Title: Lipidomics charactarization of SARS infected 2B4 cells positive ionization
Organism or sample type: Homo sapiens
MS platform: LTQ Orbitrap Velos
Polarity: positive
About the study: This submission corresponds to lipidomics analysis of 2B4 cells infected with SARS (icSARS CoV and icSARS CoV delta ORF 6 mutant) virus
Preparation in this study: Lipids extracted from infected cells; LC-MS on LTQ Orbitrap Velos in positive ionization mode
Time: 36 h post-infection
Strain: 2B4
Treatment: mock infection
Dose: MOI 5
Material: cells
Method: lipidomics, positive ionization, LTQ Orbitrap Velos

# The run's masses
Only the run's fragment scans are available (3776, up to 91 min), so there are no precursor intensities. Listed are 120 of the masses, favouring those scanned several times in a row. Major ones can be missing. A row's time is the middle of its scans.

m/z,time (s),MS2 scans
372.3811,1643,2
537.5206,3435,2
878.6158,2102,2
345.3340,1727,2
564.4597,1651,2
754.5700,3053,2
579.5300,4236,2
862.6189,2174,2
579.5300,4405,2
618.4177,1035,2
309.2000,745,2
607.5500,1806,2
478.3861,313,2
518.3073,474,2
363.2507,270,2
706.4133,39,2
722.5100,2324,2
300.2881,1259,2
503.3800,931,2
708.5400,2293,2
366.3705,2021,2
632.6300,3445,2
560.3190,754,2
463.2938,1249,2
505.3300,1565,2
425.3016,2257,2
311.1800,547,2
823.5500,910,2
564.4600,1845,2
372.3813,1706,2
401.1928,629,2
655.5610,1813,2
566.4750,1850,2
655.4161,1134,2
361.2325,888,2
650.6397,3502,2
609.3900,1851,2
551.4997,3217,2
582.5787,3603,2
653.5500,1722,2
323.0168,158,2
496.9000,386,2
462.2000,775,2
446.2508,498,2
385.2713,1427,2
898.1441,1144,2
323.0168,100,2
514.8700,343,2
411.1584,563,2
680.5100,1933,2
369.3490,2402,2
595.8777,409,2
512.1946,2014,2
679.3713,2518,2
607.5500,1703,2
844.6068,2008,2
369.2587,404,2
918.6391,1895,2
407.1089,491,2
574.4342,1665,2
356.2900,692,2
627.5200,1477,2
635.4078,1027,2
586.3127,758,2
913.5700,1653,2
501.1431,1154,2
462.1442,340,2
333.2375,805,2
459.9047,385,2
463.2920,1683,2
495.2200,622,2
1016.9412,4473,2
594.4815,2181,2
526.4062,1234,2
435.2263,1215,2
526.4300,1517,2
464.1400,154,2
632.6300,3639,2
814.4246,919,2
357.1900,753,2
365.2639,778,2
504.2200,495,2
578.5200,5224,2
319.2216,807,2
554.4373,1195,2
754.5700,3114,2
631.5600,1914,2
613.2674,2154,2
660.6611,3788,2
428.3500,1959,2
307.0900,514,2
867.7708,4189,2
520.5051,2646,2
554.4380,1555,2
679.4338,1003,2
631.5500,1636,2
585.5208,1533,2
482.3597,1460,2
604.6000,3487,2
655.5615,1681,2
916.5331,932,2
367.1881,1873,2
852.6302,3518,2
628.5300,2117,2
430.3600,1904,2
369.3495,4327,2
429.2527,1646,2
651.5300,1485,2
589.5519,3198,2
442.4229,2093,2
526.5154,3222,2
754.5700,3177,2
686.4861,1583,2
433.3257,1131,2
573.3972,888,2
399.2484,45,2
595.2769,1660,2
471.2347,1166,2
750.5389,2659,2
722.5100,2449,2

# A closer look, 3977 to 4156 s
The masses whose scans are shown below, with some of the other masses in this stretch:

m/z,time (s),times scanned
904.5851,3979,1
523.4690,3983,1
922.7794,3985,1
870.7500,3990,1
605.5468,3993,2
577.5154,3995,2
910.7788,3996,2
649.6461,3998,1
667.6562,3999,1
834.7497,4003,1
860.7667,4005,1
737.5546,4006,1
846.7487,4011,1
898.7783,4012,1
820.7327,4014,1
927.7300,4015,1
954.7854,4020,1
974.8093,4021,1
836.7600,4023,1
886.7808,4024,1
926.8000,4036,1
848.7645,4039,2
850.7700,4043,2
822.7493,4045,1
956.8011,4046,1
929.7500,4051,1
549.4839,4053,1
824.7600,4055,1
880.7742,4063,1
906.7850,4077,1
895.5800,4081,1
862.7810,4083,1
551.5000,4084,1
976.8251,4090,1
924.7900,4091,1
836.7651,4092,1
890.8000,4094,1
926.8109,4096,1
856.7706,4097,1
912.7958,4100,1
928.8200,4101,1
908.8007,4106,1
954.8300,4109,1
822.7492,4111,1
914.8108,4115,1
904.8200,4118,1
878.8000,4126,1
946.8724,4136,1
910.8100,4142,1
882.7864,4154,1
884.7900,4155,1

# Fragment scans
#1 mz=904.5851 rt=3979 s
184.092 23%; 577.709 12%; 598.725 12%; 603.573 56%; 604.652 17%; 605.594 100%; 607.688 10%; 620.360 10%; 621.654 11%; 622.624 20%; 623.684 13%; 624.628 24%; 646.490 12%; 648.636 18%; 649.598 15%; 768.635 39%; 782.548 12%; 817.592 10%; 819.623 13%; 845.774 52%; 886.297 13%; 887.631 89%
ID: Tentative composition C47H87NO13P+.

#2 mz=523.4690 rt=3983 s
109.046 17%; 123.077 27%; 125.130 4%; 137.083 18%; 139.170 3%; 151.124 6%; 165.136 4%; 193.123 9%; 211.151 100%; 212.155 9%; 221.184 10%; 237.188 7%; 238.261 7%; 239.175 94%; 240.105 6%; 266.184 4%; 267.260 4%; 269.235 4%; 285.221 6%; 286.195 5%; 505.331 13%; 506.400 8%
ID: Composition C33H63O4+; not identified further. This scan alone may not settle the call.

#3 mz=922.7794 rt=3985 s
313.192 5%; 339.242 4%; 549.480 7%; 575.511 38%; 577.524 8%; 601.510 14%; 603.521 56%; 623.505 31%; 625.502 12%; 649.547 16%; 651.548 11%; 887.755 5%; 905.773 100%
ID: Composition C59H104NO6+; not identified further.

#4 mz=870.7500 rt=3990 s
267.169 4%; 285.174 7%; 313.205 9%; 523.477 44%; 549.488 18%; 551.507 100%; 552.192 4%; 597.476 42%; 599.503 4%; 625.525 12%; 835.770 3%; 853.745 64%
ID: Composition C55H100NO6+; not identified further.

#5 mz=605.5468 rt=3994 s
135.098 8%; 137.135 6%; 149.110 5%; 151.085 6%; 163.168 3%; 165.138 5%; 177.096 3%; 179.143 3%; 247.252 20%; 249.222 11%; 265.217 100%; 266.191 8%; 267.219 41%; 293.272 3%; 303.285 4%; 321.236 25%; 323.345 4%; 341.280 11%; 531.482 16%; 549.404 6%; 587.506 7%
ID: Composition C39H73O4+; not identified further. This scan alone may not settle the call.

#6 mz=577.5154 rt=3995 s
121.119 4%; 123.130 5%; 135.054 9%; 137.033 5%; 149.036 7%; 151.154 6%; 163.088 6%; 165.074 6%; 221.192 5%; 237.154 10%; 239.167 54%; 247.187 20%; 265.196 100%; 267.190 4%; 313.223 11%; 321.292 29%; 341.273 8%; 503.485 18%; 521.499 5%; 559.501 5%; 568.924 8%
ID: Composition C37H69O4+; not identified further. This scan alone may not settle the call.

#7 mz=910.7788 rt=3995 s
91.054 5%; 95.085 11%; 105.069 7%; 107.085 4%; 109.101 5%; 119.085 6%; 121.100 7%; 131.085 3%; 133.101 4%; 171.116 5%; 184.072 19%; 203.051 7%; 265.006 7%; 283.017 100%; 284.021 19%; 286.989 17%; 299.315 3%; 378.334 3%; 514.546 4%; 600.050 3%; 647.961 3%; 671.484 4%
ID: Tentative composition C58H104NO6+. This scan alone may not settle the call. Some main peaks are unassigned, so the spectrum may be mixed.

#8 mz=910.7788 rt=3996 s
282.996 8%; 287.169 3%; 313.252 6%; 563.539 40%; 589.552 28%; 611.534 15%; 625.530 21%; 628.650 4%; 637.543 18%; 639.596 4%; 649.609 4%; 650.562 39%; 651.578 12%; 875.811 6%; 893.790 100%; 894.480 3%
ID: Tentative composition C58H104NO6+.

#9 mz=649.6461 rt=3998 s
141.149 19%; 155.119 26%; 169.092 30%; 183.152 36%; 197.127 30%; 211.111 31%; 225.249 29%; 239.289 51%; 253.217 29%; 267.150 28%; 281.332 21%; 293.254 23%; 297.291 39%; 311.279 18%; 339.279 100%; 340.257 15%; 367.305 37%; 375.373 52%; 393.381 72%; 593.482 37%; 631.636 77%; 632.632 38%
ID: Losses from the precursor: H2O to 631.636. No confident formula. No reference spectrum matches.

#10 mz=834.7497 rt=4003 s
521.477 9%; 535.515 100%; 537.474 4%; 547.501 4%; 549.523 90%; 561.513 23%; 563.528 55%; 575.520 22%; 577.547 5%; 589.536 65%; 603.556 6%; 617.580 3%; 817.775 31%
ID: Composition C52H100NO6+; not identified further. This scan alone may not settle the call.

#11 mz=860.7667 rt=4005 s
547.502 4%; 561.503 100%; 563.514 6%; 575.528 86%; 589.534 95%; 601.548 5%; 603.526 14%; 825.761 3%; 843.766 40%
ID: Composition C54H102NO6+; not identified further. This scan alone may not settle the call.

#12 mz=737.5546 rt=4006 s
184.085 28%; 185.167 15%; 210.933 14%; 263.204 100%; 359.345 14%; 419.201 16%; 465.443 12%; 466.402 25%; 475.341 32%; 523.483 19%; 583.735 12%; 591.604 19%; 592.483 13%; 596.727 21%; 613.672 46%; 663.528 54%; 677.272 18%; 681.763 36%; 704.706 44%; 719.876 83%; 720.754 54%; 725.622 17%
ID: Tentative composition C42H78N2O6P+. This scan alone may not settle the call. Some main peaks are unassigned, so the spectrum may be mixed.

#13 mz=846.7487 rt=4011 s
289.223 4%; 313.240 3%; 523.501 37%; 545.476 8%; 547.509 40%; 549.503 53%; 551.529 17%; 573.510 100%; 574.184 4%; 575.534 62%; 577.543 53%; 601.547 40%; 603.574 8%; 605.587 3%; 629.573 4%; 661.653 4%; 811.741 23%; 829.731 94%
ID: Tentative composition C53H100NO6+.

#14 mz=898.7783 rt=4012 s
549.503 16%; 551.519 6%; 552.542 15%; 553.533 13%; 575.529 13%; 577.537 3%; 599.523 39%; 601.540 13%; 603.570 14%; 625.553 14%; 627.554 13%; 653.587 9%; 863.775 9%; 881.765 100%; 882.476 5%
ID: Tentative composition C57H104NO6+. This scan alone may not settle the call.

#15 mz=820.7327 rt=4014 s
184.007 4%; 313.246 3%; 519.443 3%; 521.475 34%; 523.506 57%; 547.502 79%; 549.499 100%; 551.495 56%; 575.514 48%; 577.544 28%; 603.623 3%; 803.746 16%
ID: Tentative composition C51H98NO6+.

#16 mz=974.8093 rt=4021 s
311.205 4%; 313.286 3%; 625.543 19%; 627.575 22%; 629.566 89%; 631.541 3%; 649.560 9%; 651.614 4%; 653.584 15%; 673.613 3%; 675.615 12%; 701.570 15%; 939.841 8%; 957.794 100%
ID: Tentative composition C63H108NO6+. Confidence 0.74. Class: Glycerolipids.
Annotated peaks: 701.570 = C44H77O6+; 675.615 = C43H81NO4+•; 653.584 = C44H77O3+; 629.566 = C38H77O6+

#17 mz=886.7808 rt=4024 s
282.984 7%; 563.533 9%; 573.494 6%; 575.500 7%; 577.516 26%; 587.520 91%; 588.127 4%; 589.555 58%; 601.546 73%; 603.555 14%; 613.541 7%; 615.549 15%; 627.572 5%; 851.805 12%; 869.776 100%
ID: Tentative composition C56H104NO6+. This scan alone may not settle the call. Confidence 0.85.
Annotated peaks: 869.776 = C56H103NO5+•; 603.555 = C36H75O6+; 587.520 = C35H71O6+; 577.516 = C37H69O4+; 575.500 = C37H67O4+

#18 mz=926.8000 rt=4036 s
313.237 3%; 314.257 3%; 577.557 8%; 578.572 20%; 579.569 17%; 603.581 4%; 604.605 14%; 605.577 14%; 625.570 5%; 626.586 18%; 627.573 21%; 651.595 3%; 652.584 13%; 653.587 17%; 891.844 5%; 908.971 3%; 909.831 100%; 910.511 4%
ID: Tentative composition C59H106NO6+. What was isolated is the M+2 isotope of that ion.

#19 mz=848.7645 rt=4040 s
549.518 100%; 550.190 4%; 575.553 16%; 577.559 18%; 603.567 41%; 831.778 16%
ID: Composition C53H102NO6+; not identified further. This scan alone may not settle the call. Some main peaks are unassigned, so the spectrum may be mixed.

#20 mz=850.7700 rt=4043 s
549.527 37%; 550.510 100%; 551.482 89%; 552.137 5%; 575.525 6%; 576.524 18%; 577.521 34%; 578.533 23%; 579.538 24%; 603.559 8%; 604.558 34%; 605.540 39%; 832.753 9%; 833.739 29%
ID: Tentative composition C53H102NO6+. What was isolated is the M+2 isotope of that ion.

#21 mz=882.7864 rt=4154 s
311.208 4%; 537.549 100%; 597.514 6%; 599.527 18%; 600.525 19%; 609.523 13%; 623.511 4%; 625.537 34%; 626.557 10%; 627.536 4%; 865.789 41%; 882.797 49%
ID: Tentative composition C57H104NO5+. This scan alone may not settle the call.

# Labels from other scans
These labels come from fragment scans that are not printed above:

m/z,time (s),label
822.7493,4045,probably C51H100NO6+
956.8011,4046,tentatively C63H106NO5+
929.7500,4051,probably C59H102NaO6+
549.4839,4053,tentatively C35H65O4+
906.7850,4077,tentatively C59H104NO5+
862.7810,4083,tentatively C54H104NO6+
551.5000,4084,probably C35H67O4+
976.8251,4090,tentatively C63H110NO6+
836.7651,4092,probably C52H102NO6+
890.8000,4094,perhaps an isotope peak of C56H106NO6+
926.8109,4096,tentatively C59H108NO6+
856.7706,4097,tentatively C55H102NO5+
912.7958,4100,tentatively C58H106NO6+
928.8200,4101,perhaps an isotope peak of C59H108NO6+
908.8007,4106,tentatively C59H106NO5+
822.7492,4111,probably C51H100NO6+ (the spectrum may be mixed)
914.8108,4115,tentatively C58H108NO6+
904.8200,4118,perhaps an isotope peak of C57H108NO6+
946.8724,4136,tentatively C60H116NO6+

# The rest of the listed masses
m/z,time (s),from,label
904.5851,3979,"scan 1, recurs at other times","tentatively C47H87NO13P+ (perhaps background, or a peak's tail)"
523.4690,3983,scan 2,probably C33H63O4+
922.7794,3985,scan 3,probably C59H104NO6+
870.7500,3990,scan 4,probably C55H100NO6+
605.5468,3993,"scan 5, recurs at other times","probably C39H73O4+ (perhaps background, or a peak's tail)"
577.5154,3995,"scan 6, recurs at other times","probably C37H69O4+ (perhaps background, or a peak's tail)"
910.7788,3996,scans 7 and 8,tentatively C58H104NO6+ (the spectrum may be mixed)
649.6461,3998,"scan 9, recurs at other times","unknown (perhaps background, or a peak's tail)"
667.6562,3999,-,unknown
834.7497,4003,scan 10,probably C52H100NO6+
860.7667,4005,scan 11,probably C54H102NO6+
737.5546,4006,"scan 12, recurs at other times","tentatively C42H78N2O6P+ (the spectrum may be mixed) (perhaps background, or a peak's tail)"
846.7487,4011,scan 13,tentatively C53H100NO6+
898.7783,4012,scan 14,tentatively C57H104NO6+
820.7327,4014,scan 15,tentatively C51H98NO6+
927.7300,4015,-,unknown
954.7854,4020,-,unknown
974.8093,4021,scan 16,tentatively C63H108NO6+
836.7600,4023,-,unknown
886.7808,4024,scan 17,tentatively C56H104NO6+
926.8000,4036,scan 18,perhaps an isotope peak of C59H106NO6+
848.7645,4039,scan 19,probably C53H102NO6+ (the spectrum may be mixed)
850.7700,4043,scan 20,perhaps an isotope peak of C53H102NO6+
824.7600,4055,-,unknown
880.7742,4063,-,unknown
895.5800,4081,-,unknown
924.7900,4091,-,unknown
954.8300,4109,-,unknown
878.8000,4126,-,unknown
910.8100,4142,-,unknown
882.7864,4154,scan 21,tentatively C57H104NO5+
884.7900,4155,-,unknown